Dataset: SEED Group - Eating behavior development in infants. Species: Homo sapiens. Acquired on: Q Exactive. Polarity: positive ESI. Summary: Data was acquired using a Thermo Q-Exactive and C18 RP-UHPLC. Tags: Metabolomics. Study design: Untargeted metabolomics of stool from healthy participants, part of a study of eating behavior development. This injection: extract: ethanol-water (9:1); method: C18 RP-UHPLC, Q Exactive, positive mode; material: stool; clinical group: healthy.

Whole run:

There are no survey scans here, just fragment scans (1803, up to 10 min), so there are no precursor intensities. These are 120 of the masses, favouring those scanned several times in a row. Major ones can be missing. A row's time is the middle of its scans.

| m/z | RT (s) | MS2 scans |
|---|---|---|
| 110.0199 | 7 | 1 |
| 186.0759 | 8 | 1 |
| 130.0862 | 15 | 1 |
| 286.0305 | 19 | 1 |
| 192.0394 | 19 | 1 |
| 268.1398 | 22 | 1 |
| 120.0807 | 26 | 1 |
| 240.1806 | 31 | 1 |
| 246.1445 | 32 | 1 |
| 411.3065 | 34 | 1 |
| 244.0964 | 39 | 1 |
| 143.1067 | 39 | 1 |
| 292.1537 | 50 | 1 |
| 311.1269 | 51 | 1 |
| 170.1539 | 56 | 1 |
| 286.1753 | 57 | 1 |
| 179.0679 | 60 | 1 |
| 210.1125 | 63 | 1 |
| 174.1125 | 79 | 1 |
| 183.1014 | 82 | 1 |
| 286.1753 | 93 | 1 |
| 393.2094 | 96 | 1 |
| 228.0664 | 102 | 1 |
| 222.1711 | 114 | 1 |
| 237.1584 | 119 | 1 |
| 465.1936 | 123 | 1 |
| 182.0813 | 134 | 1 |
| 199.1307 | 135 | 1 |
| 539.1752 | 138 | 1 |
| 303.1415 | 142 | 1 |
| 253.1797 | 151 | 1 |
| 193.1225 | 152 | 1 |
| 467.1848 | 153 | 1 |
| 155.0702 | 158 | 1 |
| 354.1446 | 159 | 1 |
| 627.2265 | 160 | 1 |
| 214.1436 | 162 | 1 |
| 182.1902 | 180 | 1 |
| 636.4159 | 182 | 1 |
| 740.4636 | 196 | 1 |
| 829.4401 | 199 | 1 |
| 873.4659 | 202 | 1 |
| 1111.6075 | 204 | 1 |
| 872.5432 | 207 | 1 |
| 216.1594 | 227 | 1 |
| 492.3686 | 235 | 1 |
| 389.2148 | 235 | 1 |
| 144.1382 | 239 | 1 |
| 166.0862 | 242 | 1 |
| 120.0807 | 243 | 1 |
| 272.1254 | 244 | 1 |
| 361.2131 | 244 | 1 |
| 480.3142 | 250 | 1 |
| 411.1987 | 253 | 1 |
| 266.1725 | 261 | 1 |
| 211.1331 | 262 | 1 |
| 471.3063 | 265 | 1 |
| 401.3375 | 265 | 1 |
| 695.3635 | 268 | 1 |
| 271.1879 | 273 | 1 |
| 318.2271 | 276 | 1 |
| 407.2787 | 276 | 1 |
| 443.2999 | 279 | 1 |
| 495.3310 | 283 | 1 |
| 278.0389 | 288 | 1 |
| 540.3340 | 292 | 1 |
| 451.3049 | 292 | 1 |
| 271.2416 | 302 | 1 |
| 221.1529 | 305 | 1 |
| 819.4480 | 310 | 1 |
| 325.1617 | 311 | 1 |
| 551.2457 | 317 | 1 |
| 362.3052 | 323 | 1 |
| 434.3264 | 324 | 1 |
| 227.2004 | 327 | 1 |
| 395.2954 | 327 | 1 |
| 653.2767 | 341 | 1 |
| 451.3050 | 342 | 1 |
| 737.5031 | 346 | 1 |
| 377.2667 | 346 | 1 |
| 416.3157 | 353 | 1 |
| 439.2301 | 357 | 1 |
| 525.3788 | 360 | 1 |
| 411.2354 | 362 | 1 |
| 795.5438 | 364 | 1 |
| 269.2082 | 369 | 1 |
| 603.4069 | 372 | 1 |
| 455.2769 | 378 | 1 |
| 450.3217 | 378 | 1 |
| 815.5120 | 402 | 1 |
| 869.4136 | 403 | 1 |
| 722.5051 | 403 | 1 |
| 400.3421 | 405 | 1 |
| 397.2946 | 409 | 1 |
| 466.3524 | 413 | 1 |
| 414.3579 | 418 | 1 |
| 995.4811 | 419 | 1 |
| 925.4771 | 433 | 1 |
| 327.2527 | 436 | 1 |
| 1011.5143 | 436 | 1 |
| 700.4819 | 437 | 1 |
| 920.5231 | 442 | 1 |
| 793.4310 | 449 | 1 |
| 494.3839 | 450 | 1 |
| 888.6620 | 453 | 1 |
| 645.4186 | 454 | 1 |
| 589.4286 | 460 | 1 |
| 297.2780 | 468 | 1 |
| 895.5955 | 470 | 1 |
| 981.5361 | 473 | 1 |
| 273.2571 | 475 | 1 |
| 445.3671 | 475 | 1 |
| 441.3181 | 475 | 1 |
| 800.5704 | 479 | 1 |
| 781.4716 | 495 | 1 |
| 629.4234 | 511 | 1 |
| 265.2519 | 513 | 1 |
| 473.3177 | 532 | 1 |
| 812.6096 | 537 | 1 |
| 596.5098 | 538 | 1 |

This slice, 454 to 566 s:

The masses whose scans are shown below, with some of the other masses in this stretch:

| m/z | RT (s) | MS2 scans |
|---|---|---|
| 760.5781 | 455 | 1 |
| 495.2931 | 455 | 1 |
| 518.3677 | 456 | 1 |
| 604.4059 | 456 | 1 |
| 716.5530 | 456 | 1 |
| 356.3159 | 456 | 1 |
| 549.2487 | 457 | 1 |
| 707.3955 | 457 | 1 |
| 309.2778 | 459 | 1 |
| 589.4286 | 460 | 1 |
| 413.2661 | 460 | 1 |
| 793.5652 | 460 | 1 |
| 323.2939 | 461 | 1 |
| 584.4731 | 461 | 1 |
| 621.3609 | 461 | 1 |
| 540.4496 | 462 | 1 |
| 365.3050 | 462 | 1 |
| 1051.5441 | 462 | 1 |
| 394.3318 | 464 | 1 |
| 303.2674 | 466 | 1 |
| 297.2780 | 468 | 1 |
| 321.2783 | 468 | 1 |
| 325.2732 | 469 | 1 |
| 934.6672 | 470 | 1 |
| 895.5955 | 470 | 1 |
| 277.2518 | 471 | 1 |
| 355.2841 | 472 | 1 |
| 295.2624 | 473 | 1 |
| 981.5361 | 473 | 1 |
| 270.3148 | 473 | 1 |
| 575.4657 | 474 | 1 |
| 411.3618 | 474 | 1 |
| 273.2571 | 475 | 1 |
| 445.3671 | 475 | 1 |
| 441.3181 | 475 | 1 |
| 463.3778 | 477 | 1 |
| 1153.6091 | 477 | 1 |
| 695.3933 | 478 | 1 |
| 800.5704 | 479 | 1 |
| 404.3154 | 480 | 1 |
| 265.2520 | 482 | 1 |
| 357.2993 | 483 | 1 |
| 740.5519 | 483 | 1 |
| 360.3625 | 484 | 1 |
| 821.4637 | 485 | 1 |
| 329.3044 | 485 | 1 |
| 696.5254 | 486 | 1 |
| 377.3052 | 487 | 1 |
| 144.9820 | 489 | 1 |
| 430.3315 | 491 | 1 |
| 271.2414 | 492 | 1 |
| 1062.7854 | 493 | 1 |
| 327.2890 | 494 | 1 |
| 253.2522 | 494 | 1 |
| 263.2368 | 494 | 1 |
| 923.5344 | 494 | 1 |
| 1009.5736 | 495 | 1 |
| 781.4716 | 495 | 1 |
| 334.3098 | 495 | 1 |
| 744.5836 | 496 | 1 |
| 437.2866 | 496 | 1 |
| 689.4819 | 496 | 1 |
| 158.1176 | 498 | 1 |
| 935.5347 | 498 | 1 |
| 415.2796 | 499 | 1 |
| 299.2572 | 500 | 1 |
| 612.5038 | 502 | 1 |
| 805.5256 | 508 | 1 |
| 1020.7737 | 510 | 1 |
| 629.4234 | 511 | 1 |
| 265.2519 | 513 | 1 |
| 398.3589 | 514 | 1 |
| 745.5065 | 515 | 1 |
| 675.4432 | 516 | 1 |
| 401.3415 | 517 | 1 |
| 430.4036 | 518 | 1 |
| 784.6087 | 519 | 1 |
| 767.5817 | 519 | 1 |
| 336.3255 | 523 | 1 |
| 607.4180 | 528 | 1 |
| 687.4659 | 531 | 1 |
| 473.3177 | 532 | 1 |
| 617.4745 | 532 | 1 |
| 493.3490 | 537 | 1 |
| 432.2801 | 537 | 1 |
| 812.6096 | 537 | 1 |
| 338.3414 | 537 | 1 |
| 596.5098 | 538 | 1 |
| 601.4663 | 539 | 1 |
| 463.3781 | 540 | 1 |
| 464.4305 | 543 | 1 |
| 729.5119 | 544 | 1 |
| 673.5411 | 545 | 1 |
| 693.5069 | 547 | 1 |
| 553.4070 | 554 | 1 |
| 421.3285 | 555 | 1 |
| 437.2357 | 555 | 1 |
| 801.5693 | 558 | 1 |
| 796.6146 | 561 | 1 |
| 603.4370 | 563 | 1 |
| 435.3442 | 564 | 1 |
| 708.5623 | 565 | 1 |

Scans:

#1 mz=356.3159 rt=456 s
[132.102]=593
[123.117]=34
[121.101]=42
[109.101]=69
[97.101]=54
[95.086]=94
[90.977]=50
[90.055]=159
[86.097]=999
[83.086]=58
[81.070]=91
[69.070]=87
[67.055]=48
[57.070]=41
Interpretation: Ion C21H42NO3+, likely [M+H]+ of C21H41NO3; structure open. Estimated probability 0.98.
Annotated peaks: 57.070 C4H9+ | 67.055 C5H7+ | 69.070 C5H9+ | 81.070 C6H9+ | 83.086 C6H11+ | 86.097 C5H12N+ | 90.055 C3H8NO2+ | 95.086 C7H11+ | 97.101 C7H13+ | 109.101 C8H13+ | 132.102 C6H14NO2+

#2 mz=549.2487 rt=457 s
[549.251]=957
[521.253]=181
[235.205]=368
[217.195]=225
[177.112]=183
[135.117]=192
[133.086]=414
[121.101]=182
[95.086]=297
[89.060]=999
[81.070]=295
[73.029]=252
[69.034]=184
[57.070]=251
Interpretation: Mass differences fit CO to 521.253. Low-mass fragments fit 135.117 C10H15+, 133.086 C6H13O3+, 95.086 C7H11+, 89.060 C4H9O2+, 81.070 C6H9+, 73.029 C3H5O2+, 69.034 C4H5O+, 57.070 C4H9+. Commonly read as 133.086 (polyethylene glycol unit), 89.060 (polyethylene glycol unit), though other structures fit. Ranked ion formulas (unconfirmed): C32H37O8+, score 0.48.

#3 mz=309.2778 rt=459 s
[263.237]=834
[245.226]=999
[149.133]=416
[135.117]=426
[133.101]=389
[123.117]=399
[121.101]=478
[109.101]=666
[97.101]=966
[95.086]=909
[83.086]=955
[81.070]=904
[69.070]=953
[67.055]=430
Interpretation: Ion C20H37O2+, likely [M+H]+ of C20H36O2; structure open. Estimated probability 0.70. Class: Fatty Acyls.
Annotated peaks: 67.055 C5H7+ | 69.070 C5H9+ | 81.070 C6H9+ | 83.086 C6H11+ | 95.086 C7H11+ | 97.101 C7H13+ | 109.101 C8H13+ | 123.117 C9H15+ loss of C11H22O2 | 133.101 C10H13+ | 135.117 C10H15+ loss of C10H22O2 | 149.133 C11H17+ loss of C9H20O2 | 245.226 C18H29+ | 263.237 C18H31O+ loss of C2H6O

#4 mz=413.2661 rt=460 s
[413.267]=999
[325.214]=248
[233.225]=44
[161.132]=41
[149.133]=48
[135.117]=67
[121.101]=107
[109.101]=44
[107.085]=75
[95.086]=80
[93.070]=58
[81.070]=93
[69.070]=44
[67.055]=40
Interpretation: Tentative composition C24H38NaO4+. Estimated probability 0.84.
Possible structures for C24H38O4 [M+Na]+ (probability): 10% 3a,7k-chenodeoxy-cholic-acid, CC(CCC(=O)O)C1CCC2C3C(=O)CC4CC(O)CCC4(C)C3CCC12C | 90% not listed
Annotated peaks: 67.055 C5H7+ | 69.070 C5H9+ | 81.070 C6H9+ | 93.070 C7H9+ | 95.086 C7H11+ | 107.085 C8H11+ | 109.101 C8H13+ | 135.117 C10H15+ | 149.133 C11H17+ | 161.132 C12H17+ | 325.214 C20H30NaO2+ loss of C4H8O2 | 413.267 precursor

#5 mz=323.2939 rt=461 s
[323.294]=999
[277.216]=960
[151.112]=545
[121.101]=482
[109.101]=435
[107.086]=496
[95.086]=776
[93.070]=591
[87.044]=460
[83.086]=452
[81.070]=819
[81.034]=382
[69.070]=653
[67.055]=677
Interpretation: Ion formula C21H39O2+; adduct and structure open. Estimated probability 1.00.
Annotated peaks: 67.055 C5H7+ | 69.070 C5H9+ | 81.034 C5H5O+ | 81.070 C6H9+ | 83.086 C6H11+ | 87.044 C4H7O2+ | 93.070 C7H9+ | 95.086 C7H11+ | 107.086 C8H11+ | 109.101 C8H13+ | 151.112 C10H15O+ loss of C11H24O | 323.294 precursor

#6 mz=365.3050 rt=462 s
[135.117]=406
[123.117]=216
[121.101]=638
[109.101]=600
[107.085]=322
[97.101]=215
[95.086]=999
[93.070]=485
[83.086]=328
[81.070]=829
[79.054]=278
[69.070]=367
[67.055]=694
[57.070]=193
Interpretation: Ion formula C23H41O3+; adduct and structure open. Estimated probability 1.00.
Annotated peaks: 57.070 C4H9+ | 67.055 C5H7+ | 69.070 C5H9+ | 79.054 C6H7+ | 81.070 C6H9+ | 83.086 C6H11+ | 93.070 C7H9+ | 95.086 C7H11+ | 97.101 C7H13+ | 107.085 C8H11+ | 109.101 C8H13+ | 123.117 C9H15+ | 135.117 C10H15+

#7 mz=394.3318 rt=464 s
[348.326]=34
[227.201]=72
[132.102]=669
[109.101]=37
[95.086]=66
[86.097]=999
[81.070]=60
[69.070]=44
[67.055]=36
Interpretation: C24H43NO3, seen as [M+H]+: FA 18:2 amide of leucine.
Annotated peaks: 67.055 C5H7+ | 69.070 C5H9+ | 81.070 C6H9+ | 86.097 C5H12N+ | 95.086 C7H11+ | 109.101 C8H13+ | 132.102 C6H14NO2+ | 227.201 C14H27O2+ loss of C10H17NO | 348.326 C23H42NO+ loss of CH2O2

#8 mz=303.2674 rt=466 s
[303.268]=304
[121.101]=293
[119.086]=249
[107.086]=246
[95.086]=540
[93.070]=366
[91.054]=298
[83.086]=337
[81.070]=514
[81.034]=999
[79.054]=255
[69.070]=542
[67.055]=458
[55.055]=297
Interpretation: Ion formula C21H35O+; adduct and structure open. Estimated probability 1.00.
Annotated peaks: 55.055 C4H7+ | 67.055 C5H7+ | 69.070 C5H9+ | 79.054 C6H7+ | 81.034 C5H5O+ | 81.070 C6H9+ | 83.086 C6H11+ | 91.054 C7H7+ | 93.070 C7H9+ | 95.086 C7H11+ | 107.086 C8H11+ loss of C13H24O | 119.086 C9H11+ loss of C12H24O | 303.268 precursor

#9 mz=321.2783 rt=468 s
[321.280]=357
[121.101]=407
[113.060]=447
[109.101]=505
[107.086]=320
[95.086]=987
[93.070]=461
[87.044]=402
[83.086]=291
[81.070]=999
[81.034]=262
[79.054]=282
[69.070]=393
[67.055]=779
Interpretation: Ion formula C21H37O2+; adduct and structure open. Estimated probability 1.00.
Annotated peaks: 67.055 C5H7+ | 69.070 C5H9+ | 79.054 C6H7+ | 81.034 C5H5O+ | 81.070 C6H9+ | 83.086 C6H11+ | 87.044 C4H7O2+ | 93.070 C7H9+ | 95.086 C7H11+ | 107.086 C8H11+ | 109.101 C8H13+ | 113.060 C6H9O2+ | 321.280 precursor

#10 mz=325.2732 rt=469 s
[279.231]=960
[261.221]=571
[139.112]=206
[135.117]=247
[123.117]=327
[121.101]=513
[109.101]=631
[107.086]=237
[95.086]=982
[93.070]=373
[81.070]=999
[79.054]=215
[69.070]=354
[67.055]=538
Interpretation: Ion formula C20H37O3+; adduct and structure open. Estimated probability 0.99.
Annotated peaks: 67.055 C5H7+ | 69.070 C5H9+ | 79.054 C6H7+ | 81.070 C6H9+ | 93.070 C7H9+ | 95.086 C7H11+ | 107.086 C8H11+ | 109.101 C8H13+ | 123.117 C9H15+ | 135.117 C10H15+ loss of C10H22O3 | 139.112 C9H15O+ loss of C11H22O2 | 261.221 C18H29O+ | 279.231 C18H31O2+ loss of C2H6O

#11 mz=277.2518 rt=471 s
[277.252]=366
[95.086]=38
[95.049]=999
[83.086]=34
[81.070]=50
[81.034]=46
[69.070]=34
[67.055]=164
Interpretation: Ion formula C19H33O+; adduct and structure open. Estimated probability 1.00.
Possible structures (probability): 8% 1-(furan-2-yl)pentadecan-1-ol, CCCCCCCCCCCCCCC(O)c1ccco1 as [M+H-H2O]+ | 6% 2-[(E)-pentadec-1-enyl]furan, CCCCCCCCCCCCCC=Cc1ccco1 as [M+H]+ | 86% not listed
Annotated peaks: 67.055 C5H7+ | 81.034 C5H5O+ loss of C14H28 | 81.070 C6H9+ loss of C13H24O | 95.049 C6H7O+ loss of C13H26 | 277.252 precursor

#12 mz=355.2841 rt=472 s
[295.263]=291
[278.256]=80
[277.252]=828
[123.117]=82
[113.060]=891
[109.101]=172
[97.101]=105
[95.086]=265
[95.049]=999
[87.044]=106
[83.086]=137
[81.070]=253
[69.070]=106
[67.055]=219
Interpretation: Ion C21H39O4+, likely [M+H]+ of C21H38O4; structure open. Estimated probability 0.91.
Possible structures for C21H38O4 [M+H]+ (probability): 38% Persenone B, CCCCCCCCCCCCCC=CC(=O)CC(O)COC(C)=O | 4% [(2R,3R,4R)-2-methyl-5-oxo-4-tetradecyloxolan-3-yl] acetate, CCCCCCCCCCCCCCC1C(=O)OC(C)C1OC(C)=O | 3% 7-(2-hydroxytetradecyl)-2,6-dioxabicyclo[3.3.1]nonan-3-one, CCCCCCCCCCCCC(O)CC1CC2CC(CC(=O)O2)O1 | 55% not listed
Annotated peaks: 67.055 C5H7+ | 69.070 C5H9+ | 81.070 C6H9+ | 83.086 C6H11+ | 87.044 C4H7O2+ | 95.049 C6H7O+ | 95.086 C7H11+ | 97.101 C7H13+ | 109.101 C8H13+ | 113.060 C6H9O2+ | 123.117 C9H15+ | 277.252 C19H33O+ loss of C2H6O3 | 295.263 C19H35O2+ loss of C2H4O2

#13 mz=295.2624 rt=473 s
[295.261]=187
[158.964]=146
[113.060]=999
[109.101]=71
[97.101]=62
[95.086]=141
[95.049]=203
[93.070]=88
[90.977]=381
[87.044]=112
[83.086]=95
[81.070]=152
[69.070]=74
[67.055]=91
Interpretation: Ion C19H35O2+, likely [M+H]+ of C19H34O2; structure open. Estimated probability 0.71.
Annotated peaks: 67.055 C5H7+ | 69.070 C5H9+ | 81.070 C6H9+ | 83.086 C6H11+ | 87.044 C4H7O2+ | 93.070 C7H9+ | 95.049 C6H7O+ | 95.086 C7H11+ | 97.101 C7H13+ loss of C12H22O2 | 109.101 C8H13+ loss of C11H22O2 | 113.060 C6H9O2+ loss of C13H26 | 295.261 precursor

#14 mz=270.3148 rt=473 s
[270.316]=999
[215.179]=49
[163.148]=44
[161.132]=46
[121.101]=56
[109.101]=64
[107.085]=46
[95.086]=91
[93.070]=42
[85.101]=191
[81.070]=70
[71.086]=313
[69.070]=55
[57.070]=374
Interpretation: Tentative composition C18H40N+. This scan alone may not settle the call. Estimated probability 0.89.
Annotated peaks: 57.070 C4H9+ | 69.070 C5H9+ | 71.086 C5H11+ loss of C13H29N | 85.101 C6H13+ loss of C12H27N | 270.316 precursor

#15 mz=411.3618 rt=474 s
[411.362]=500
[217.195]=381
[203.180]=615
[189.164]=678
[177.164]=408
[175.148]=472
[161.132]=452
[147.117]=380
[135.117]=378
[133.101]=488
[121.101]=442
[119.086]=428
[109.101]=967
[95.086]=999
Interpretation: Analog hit: Beta-Boswellic acid | CC1CCC2(C)CCC3(C)C(=CCC4C5(C)CCC(O)C(C)(C(=O)O)C5CCC43C)C2C1C | [M+H-H2O]+ | delta -27.9949 | -CO. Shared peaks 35, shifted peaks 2. Ion formula C29H47O+. Treat the relationship as a lead only.
Annotated peaks: 95.086 C7H11+ | 109.101 C8H13+ | 119.086 C9H11+ | 133.101 C10H13+ | 135.117 C10H15+ | 147.117 C11H15+ | 161.132 C12H17+ | 175.148 C13H19+ | 177.164 C13H21+ | 189.164 C14H21+ | 203.180 C15H23+ | 217.195 C16H25+ loss of C13H22O | 411.362 precursor

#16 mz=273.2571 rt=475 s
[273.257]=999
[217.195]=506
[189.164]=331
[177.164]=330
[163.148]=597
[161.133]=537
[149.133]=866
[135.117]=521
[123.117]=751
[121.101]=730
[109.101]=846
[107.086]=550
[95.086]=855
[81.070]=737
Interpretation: Ion formula C20H33+; adduct and structure open. Estimated probability 1.00.
Annotated peaks: 81.070 C6H9+ loss of C14H24 | 95.086 C7H11+ loss of C13H22 | 107.086 C8H11+ loss of C12H22 | 109.101 C8H13+ loss of C12H20 | 123.117 C9H15+ loss of C11H18 | 135.117 C10H15+ loss of C10H18 | 149.133 C11H17+ loss of C9H16 | 161.133 C12H17+ loss of C8H16 | 163.148 C12H19+ loss of C8H14 | 177.164 C13H21+ loss of C7H12 | 189.164 C14H21+ loss of C6H12 | 217.195 C16H25+ loss of C4H8 | 273.257 precursor

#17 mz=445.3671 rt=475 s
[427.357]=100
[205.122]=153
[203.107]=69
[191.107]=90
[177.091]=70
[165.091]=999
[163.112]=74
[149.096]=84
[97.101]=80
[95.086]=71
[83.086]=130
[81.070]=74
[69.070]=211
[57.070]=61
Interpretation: Ion formula C29H49O3+; adduct and structure open. Estimated probability 1.00. Class: Prenol lipids.
Annotated peaks: 57.070 C4H9+ | 69.070 C5H9+ | 81.070 C6H9+ | 83.086 C6H11+ | 95.086 C7H11+ | 97.101 C7H13+ | 149.096 C10H13O+ | 163.112 C11H15O+ | 165.091 C10H13O2+ | 177.091 C11H13O2+ | 191.107 C12H15O2+ | 203.107 C13H15O2+ | 205.122 C13H17O2+ | 427.357 C29H47O2+ loss of H2O

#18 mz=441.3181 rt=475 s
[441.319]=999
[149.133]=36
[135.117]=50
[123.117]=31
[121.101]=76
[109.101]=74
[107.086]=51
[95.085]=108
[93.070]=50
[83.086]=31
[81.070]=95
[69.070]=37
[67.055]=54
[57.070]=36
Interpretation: Tentative composition C25H45O6+.
Annotated peaks: 57.070 C4H9+ | 67.055 C5H7+ | 69.070 C5H9+ | 81.070 C6H9+ | 83.086 C6H11+ | 93.070 C7H9+ | 95.085 C7H11+ | 107.086 C8H11+ | 109.101 C8H13+ | 123.117 C9H15+ | 135.117 C10H15+ | 149.133 C11H17+ | 441.319 precursor

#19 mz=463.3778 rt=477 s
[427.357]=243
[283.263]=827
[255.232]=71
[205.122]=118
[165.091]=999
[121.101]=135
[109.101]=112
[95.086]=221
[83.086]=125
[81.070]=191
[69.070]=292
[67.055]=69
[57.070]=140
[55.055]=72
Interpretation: [M+H]+ of C29H50O4; a weak lead is Cc1c(C)c2c(c(C)c1O)CCC(C)(CCCC(C)CCCC(C)(O)CCCC(C)(C)O)O2 or something close to it. Estimated probability 0.51.
Possible structures for C29H50O4 [M+H]+ (probability): 14% Cc1c(C)c2c(c(C)c1O)CCC(C)(CCCC(C)CCCC(C)(O)CCCC(C)(C)O)O2 | 5% Cc1c(C)c2c(c(C)c1O)CCC(C)(CCCC(C)CC(O)CC(C)CCCC(C)(C)O)O2 | 81% not listed
Annotated peaks: 55.055 C4H7+ | 57.070 C4H9+ | 67.055 C5H7+ | 69.070 C5H9+ | 81.070 C6H9+ | 83.086 C6H11+ | 95.086 C7H11+ | 109.101 C8H13+ | 165.091 C10H13O2+ | 205.122 C13H17O2+ | 255.232 C16H31O2+ | 283.263 C18H35O2+ loss of C11H16O2 | 427.357 C29H47O2+ loss of 2 H2O

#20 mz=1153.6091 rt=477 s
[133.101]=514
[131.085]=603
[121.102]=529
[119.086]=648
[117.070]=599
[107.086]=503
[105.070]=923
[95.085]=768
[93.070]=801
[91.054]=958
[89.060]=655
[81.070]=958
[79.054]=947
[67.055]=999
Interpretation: Low-mass fragments fit 133.101 C10H13+, 131.085 C10H11+, 119.086 C9H11+, 117.070 C9H9+, 107.086 C8H11+, 105.070 C8H9+, 95.085 C7H11+, 93.070 C7H9+, 91.054 C7H7+, 89.060 C4H9O2+, 81.070 C6H9+, 79.054 C6H7+, 67.055 C5H7+. Commonly read as 91.054 (benzyl or tropylium), 89.060 (polyethylene glycol unit), though other structures fit.

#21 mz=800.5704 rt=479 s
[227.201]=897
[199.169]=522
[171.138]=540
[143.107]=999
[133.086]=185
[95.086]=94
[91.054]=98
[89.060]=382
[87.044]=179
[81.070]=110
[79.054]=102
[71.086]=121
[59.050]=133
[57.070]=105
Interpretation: Ion C40H82NO14+, likely [M+NH4]+ of C40H78O14; structure open. Estimated probability 0.98.
Possible structures for C40H78O14 [M+NH4]+ (probability): 43% CCCCCCCCCCCC(=O)OCCOCCOCCOCCOCCOCCOCCOCCOCCOCCOCCOC(=O)CCCCC | 5% CCCCCCCCCC(=O)OCCOCCOCCOCCOCCOCCOCCOCCOCCOCCOCCOC(=O)CCCCCCC | 5% CCCCCCCCCC(=O)OCCOCCOCCOCCOCCOCCOCCOCCOCCOCCOCCOC(=O)C(CC)CCCC | 47% not listed
Annotated peaks: 57.070 C4H9+ | 59.050 C3H7O+ | 71.086 C5H11+ | 79.054 C6H7+ | 81.070 C6H9+ | 87.044 C4H7O2+ | 89.060 C4H9O2+ | 91.054 C7H7+ | 95.086 C7H11+ | 133.086 C6H13O3+ | 143.107 C8H15O2+ | 171.138 C10H19O2+ | 199.169 C12H23O2+ | 227.201 C14H27O2+

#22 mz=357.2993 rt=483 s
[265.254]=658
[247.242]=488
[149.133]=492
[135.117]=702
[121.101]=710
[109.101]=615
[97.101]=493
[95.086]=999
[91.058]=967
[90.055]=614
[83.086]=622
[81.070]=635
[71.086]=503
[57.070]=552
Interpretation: [M+H]+ of MG 18:1, C21H40O4. Estimated probability 0.93.
Annotated peaks: 57.070 C4H9+ | 71.086 C5H11+ | 81.070 C6H9+ | 83.086 C6H11+ | 95.086 C7H11+ | 97.101 C7H13+ | 109.101 C8H13+ | 135.117 C10H15+ | 149.133 C11H17+ | 247.242 C18H31+ | 265.254 C18H33O+ loss of C3H8O3

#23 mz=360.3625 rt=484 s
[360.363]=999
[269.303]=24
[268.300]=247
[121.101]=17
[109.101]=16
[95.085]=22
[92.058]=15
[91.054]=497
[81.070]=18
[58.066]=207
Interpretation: Ion formula C25H46N+; adduct and structure open. Estimated probability 1.00.
Annotated peaks: 58.066 C3H8N+ | 91.054 C7H7+ | 95.085 C7H11+ | 268.300 C18H38N+ loss of C7H8 | 360.363 precursor

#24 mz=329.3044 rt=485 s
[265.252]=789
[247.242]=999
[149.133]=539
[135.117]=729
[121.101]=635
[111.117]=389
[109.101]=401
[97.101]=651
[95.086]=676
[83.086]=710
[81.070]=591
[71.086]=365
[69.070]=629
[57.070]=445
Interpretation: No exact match. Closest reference: MG 18:1 ([M+H]+ 357.2999), shifted by -27.9949 (-CO). (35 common, 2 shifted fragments) Ion C20H41O3+, neutral C20H40O3.
Annotated peaks: 57.070 C4H9+ | 69.070 C5H9+ | 71.086 C5H11+ | 81.070 C6H9+ | 83.086 C6H11+ | 95.086 C7H11+ | 97.101 C7H13+ | 109.101 C8H13+ | 111.117 C8H15+ | 135.117 C10H15+ | 149.133 C11H17+ | 247.242 C18H31+ | 265.252 C18H33O+

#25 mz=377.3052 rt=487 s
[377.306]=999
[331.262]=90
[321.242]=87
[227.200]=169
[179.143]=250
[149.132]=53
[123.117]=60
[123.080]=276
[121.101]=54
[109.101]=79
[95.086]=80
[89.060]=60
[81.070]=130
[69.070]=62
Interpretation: Ion formula C24H41O3+; adduct and structure open. Estimated probability 0.99. Class: Fatty Acyls.
Annotated peaks: 69.070 C5H9+ | 81.070 C6H9+ | 95.086 C7H11+ | 109.101 C8H13+ | 123.080 C8H11O+ | 123.117 C9H15+ | 149.132 C11H17+ | 179.143 C12H19O+ loss of C12H22O2 | 227.200 C14H27O2+ loss of C10H14O | 321.242 C20H33O3+ loss of C4H8 | 331.262 C22H35O2+ loss of C2H6O | 377.306 precursor

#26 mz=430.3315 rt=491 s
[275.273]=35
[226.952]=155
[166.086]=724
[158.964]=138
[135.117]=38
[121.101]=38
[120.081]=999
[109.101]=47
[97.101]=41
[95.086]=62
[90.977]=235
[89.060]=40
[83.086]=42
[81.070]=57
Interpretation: Ion C27H44NO3+, likely [M+H]+ of C27H43NO3; structure open. Estimated probability 0.97.
Annotated peaks: 81.070 C6H9+ | 83.086 C6H11+ | 95.086 C7H11+ | 97.101 C7H13+ | 109.101 C8H13+ | 120.081 C8H10N+ | 166.086 C9H12NO2+

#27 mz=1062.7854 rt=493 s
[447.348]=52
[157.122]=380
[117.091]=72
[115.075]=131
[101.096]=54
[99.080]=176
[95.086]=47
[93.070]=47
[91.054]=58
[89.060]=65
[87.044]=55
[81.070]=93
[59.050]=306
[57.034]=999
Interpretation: Low-mass fragments fit 157.122 C9H17O2+, 101.096 C6H13O+, 91.054 C7H7+, 89.060 C4H9O2+, 87.044 C4H7O2+, 81.070 C6H9+, 59.050 C3H7O+, 57.034 C3H5O+.

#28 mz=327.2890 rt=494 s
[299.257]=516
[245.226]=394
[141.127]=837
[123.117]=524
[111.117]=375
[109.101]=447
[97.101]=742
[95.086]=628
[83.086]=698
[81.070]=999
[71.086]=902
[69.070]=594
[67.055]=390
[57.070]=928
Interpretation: Ion formula C20H39O3+; adduct and structure open. Estimated probability 1.00.
Annotated peaks: 57.070 C4H9+ | 67.055 C5H7+ | 69.070 C5H9+ | 71.086 C5H11+ | 81.070 C6H9+ | 83.086 C6H11+ | 95.086 C7H11+ | 97.101 C7H13+ | 109.101 C8H13+ | 111.117 C8H15+ | 123.117 C9H15+ | 141.127 C9H17O+ loss of C11H22O2 | 245.226 C18H29+ | 299.257 C18H35O3+ loss of C2H4

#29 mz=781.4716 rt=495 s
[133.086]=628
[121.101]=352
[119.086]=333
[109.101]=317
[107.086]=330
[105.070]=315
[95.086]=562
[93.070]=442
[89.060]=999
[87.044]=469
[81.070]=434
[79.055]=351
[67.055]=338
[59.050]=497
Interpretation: Low-mass fragments fit 119.086 C9H11+, 109.101 C8H13+, 107.086 C8H11+, 105.070 C8H9+, 95.086 C7H11+, 93.070 C7H9+, 89.060 C4H9O2+, 87.044 C4H7O2+, 81.070 C6H9+, 79.055 C6H7+, 67.055 C5H7+, 59.050 C3H7O+. Commonly read as 89.060 (polyethylene glycol unit), though other structures fit.

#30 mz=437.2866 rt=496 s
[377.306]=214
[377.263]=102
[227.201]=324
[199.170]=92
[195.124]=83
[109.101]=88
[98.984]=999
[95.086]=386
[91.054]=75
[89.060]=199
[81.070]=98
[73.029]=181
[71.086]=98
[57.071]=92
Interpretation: Tentative composition C23H42NaO6+. This scan alone may not settle the call. Estimated probability 0.68.
Possible structures for C23H42O6 [M+Na]+ (probability): 4% CCCCCCCCCCCCCCC(OC(C)=O)C(COC(C)=O)OC(C)=O (in silico) | 3% methyl 9,10-diacetyloxyoctadecanoate, CCCCCCCCC(OC(C)=O)C(CCCCCCCC(=O)OC)OC(C)=O | 93% not listed
Annotated peaks: 57.071 C4H9+ | 71.086 C5H11+ | 73.029 C3H5O2+ | 81.070 C6H9+ | 91.054 C7H7+ | 95.086 C7H11+ | 109.101 C8H13+ | 195.124 C8H19O5+ | 199.170 C12H23O2+ | 227.201 C14H27O2+

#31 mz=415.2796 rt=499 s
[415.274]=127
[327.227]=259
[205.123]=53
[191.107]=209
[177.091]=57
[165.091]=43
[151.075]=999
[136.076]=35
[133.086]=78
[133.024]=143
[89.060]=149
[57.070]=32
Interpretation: Low-mass fragments fit 89.060 C4H9O2+. Ranked ion formulas (unconfirmed): C21H39N2O6+, score 0.49.

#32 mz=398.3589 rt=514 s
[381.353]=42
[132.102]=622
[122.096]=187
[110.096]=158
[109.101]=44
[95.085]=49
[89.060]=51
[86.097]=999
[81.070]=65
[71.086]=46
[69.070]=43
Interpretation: Low-mass fragments fit 122.096 C8H12N+, 110.096 C7H12N+, 89.060 C4H9O2+, 86.097 C5H12N+, 81.070 C6H9+. Commonly read as 86.097 (leucine or isoleucine immonium), though other structures fit.

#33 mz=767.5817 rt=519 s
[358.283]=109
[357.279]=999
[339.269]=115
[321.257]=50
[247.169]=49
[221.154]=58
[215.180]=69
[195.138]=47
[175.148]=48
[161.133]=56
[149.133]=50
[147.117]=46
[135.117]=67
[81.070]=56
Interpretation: [M+H]+ of C48H78O7; a weak lead is CC(CCC(=O)OC1CCC2(C)C(CCC3C2CC(O)C2(C)C(C(C)CCC(=O)O)CCC32)C1)C1CCC2C3CCC4CC(O)CCC4(C)C3CC(O)C12C or something close to it. Estimated probability 0.51.
Annotated peaks: 81.070 C6H9+ | 135.117 C10H15+ | 147.117 C11H15+ | 149.133 C11H17+ | 161.133 C12H17+ | 175.148 C13H19+ | 195.138 C12H19O2+ | 215.180 C16H23+ | 221.154 C14H21O2+ | 247.169 C16H23O2+ | 321.257 C24H33+ | 339.269 C24H35O+ | 357.279 C24H37O2+

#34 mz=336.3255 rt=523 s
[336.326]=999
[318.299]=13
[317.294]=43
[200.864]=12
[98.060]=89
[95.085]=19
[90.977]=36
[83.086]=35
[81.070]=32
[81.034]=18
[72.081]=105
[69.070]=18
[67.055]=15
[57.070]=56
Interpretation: Tentative composition C22H42NO+. Estimated probability 0.85.
Annotated peaks: 57.070 C4H9+ | 67.055 C5H7+ | 69.070 C5H9+ | 72.081 C4H10N+ | 81.034 C5H5O+ | 81.070 C6H9+ | 83.086 C6H11+ | 95.085 C7H11+ | 98.060 C5H8NO+ | 336.326 precursor

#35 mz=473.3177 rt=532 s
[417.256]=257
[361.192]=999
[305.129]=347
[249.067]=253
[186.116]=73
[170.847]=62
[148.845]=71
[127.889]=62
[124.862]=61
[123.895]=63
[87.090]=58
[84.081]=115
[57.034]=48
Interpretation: Mass differences fit C4H8 to 417.256. Low-mass fragments fit 84.081 C5H10N+.

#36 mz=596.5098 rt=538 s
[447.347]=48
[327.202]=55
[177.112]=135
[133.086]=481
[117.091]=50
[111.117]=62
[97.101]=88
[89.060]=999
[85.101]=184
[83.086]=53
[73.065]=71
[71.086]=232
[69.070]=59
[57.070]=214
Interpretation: [M+NH4]+ of C32H66O8; a weak lead is CCCCCCCCCCCCCCCCCCOCCOCCOCCOCCOCCOCCOCCO or something close to it. Estimated probability 0.51.
Annotated peaks: 57.070 C4H9+ | 69.070 C5H9+ | 71.086 C5H11+ | 73.065 C4H9O+ | 83.086 C6H11+ | 85.101 C6H13+ | 97.101 C7H13+ | 111.117 C8H15+ | 117.091 C6H13O2+ | 327.202 C14H31O8+

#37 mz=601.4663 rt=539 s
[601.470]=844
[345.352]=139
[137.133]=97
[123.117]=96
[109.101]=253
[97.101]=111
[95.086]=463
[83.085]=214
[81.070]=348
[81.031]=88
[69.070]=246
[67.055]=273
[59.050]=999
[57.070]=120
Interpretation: Appears at about the same time as scan 36, and together they fit one molecule, C32H66O8, as [M+NH4]+ there and [M+Na]+ here. Going by this scan only: Ranked ion formulas (unconfirmed): C34H65O8+, score 0.72. The first would be C34H64O8 as [M+H]+. Under C34H65O8+: fragments: 345.352 C25H45+, 137.133 C10H17+, 123.117 C9H15+, 109.101 C8H13+, 97.101 C7H13+, 95.086 C7H11+, 83.085 C6H11+, 81.070 C6H9+, 69.070 C5H9+, 67.055 C5H7+, 59.050 C3H7O+, 57.070 C4H9+.

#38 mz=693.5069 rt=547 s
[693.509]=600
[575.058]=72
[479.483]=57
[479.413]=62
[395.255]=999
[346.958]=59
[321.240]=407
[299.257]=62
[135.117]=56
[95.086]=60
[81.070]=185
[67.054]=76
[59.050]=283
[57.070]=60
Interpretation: Likely cholic acid-C18:2, CCCCCC=CCC=CCCCCCCCC(=O)OC1CCC2(C)C(C1)CC(O)C1C2CC(O)C2(C)C(C(C)CCC(=O)O)CCC12 or a close isomer (C42H70O6, [M+Na]+). This scan alone may not settle the call. Estimated probability 0.77.
Possible structures for C42H70O6 [M+Na]+ (probability): 40% cholic acid-C18:2, CCCCCC=CCC=CCCCCCCCC(=O)OC1CCC2(C)C(C1)CC(O)C1C2CC(O)C2(C)C(C(C)CCC(=O)O)CCC12 | 60% not listed
Annotated peaks: 57.070 C4H9+ | 59.050 C3H7O+ | 67.054 C5H7+ | 81.070 C6H9+ | 95.086 C7H11+ | 135.117 C10H15+ | 299.257 C18H35O3+ | 321.240 C18H34NaO3+ | 395.255 C24H36NaO3+ | 479.483 C32H63O2+ | 693.509 precursor

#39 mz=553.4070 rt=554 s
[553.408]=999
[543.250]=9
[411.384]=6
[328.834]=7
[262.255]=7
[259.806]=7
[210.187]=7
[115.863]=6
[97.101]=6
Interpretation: Tentative composition C30H58NaO7+. Another ion of the same compound would help confirm this.

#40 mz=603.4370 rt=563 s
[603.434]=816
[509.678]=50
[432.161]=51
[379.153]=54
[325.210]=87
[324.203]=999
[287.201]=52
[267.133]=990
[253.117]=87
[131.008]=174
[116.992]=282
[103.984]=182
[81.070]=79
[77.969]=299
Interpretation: Low-mass fragments fit 81.070 C6H9+. Ranked ion formulas (unconfirmed): C35H59N2O6+, score 0.31.

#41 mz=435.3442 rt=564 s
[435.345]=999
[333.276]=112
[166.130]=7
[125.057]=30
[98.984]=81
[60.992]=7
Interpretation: Ranked ion formulas (unconfirmed): C25H48NaO4+, score 0.14.

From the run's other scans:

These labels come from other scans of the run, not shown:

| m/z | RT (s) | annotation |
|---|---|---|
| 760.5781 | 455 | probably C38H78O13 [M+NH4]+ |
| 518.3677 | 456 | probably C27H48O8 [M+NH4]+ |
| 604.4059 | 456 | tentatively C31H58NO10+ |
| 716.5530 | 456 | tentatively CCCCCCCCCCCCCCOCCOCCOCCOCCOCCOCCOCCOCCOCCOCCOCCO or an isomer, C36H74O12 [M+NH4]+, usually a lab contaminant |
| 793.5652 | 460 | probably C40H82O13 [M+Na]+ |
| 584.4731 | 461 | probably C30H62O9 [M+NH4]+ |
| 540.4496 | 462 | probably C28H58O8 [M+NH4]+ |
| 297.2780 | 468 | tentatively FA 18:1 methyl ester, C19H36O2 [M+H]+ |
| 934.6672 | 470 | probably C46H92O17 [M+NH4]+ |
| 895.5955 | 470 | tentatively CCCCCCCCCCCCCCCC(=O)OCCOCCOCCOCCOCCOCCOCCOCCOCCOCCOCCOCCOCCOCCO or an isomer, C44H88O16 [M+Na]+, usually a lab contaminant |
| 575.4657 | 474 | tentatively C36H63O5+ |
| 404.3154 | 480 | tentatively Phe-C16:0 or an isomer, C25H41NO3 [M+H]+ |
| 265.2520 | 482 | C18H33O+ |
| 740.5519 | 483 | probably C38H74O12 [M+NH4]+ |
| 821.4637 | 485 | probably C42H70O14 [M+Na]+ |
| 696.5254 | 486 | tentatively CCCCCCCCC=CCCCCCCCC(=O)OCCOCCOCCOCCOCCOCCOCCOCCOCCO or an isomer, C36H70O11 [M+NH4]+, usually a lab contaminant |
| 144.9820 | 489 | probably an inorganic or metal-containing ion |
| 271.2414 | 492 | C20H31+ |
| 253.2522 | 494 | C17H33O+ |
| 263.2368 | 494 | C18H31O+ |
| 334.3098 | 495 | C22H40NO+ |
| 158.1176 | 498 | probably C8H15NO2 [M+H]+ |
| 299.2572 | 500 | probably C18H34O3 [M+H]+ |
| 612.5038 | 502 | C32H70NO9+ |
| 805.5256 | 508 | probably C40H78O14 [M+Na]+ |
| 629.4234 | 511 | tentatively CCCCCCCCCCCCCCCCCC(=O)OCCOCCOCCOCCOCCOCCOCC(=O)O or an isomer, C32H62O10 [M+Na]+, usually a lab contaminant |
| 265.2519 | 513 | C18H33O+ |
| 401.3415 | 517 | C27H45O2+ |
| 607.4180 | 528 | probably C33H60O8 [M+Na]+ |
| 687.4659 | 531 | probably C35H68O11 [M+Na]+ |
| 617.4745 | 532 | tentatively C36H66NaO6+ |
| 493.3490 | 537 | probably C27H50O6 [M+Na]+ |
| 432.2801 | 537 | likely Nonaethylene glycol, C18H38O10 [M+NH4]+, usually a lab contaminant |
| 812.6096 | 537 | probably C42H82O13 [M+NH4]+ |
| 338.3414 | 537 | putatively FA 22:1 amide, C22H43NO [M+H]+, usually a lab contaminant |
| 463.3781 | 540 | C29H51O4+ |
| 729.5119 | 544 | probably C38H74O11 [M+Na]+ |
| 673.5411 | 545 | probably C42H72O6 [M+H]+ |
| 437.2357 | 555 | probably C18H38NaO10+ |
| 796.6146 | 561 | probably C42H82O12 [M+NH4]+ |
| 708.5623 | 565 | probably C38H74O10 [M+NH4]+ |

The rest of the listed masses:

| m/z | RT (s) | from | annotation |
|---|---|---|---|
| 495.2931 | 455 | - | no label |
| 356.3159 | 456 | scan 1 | probably C21H41NO3 [M+H]+ |
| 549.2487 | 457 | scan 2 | no label |
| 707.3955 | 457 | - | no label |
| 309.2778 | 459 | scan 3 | probably C20H36O2 [M+H]+ |
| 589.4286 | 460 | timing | probably [M+Na]+ of the molecule that gives 584.4731 (C30H62O9) |
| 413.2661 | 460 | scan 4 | tentatively C24H38NaO4+ |
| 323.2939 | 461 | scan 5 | C21H39O2+ |
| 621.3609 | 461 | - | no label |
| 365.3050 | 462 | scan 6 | C23H41O3+ |
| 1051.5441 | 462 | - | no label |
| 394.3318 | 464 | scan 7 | putatively FA 18:2 amide of leucine, C24H43NO3 [M+H]+ |
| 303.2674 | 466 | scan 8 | C21H35O+ |
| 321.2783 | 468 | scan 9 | C21H37O2+ |
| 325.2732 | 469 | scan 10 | C20H37O3+ |
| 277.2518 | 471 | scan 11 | C19H33O+ |
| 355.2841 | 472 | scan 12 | probably C21H38O4 [M+H]+ |
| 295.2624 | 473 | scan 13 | probably C19H34O2 [M+H]+ |
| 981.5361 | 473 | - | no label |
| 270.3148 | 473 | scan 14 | tentatively C18H40N+ |
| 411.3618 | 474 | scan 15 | C29H47O+ |
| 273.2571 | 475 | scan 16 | C20H33+ |
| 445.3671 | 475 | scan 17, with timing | probably [M+H-H2O]+ of the molecule that gives 463.3778 (C29H50O4) |
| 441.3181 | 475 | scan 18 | tentatively C25H45O6+ |
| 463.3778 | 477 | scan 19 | tentatively Cc1c(C)c2c(c(C)c1O)CCC(C)(CCCC(C)CCCC(C)(O)CCCC(C)(C)O)O2 or an isomer, C29H50O4 [M+H]+ |
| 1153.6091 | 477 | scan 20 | no label |
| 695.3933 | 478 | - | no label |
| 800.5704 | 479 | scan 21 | probably C40H78O14 [M+NH4]+ |
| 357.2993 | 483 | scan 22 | MG 18:1, C21H40O4 [M+H]+ |
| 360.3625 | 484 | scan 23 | C25H46N+ |
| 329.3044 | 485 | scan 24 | probably C20H40O3 [M+H]+ |
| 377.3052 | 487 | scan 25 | C24H41O3+ |
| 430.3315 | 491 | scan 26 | probably C27H43NO3 [M+H]+ |
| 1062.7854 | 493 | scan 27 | no label |
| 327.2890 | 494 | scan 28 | C20H39O3+ |
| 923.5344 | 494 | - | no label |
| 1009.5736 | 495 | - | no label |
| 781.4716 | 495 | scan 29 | no label |
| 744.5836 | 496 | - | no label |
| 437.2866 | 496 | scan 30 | tentatively C23H42NaO6+ |
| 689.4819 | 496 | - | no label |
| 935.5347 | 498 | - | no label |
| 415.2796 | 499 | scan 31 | no label |
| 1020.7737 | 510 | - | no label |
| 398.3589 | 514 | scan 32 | no label |
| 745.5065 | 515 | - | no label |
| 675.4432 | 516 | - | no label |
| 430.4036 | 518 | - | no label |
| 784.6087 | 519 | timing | probably [M+NH4]+ of the molecule that gives 767.5817 (C48H78O7) |
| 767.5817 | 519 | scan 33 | tentatively CC(CCC(=O)OC1CCC2(C)C(CCC3C2CC(O)C2(C)C(C(C)CCC(=O)O)CCC32)C1)C1CCC2C3CCC4CC(O)CCC4(C)C3CC(O)C12C or an isomer, C48H78O7 [M+H]+ |
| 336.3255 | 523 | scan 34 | tentatively C22H42NO+ |
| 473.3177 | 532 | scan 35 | no label |
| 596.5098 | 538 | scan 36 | tentatively CCCCCCCCCCCCCCCCCCOCCOCCOCCOCCOCCOCCOCCO or an isomer, C32H66O8 [M+NH4]+, usually a lab contaminant |
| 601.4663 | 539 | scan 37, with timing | probably [M+Na]+ of the molecule that gives 596.5098 (tentatively CCCCCCCCCCCCCCCCCCOCCOCCOCCOCCOCCOCCOCCO or an isomer), usually a lab contaminant |
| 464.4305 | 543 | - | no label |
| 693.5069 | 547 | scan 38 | likely cholic acid-C18:2 or an isomer, C42H70O6 [M+Na]+ |
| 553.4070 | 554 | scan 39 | tentatively C30H58NaO7+ |
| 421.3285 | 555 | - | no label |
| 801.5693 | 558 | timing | probably [M+Na]+ of the molecule that gives 796.6146 (C42H82O12) |
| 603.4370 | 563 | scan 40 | no label |
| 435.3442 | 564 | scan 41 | no label |

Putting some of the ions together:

- At 461 s, 2 masses probably come from one molecule, C30H62O9: 584.4731 [M+NH4]+ and 589.4286 [M+Na]+.
- At 477 s, 2 masses probably come from one molecule, tentatively Cc1c(C)c2c(c(C)c1O)CCC(C)(CCCC(C)CCCC(C)(O)CCCC(C)(C)O)O2 or an isomer (C29H50O4): 463.3778 [M+H]+ and 445.3671 [M+H-H2O]+.
- At 519 s, 2 masses probably come from one molecule, tentatively CC(CCC(=O)OC1CCC2(C)C(CCC3C2CC(O)C2(C)C(C(C)CCC(=O)O)CCC32)C1)C1CCC2C3CCC4CC(O)CCC4(C)C3CC(O)C12C or an isomer (C48H78O7): 767.5817 [M+H]+ and 784.6087 [M+NH4]+.
- At 538 s, 2 masses probably come from one molecule, tentatively CCCCCCCCCCCCCCCCCCOCCOCCOCCOCCOCCOCCOCCO or an isomer (C32H66O8), usually a lab contaminant: 596.5098 [M+NH4]+ and 601.4663 [M+Na]+.
- At 561 s, 2 masses probably come from one molecule, C42H82O12: 796.6146 [M+NH4]+ and 801.5693 [M+Na]+.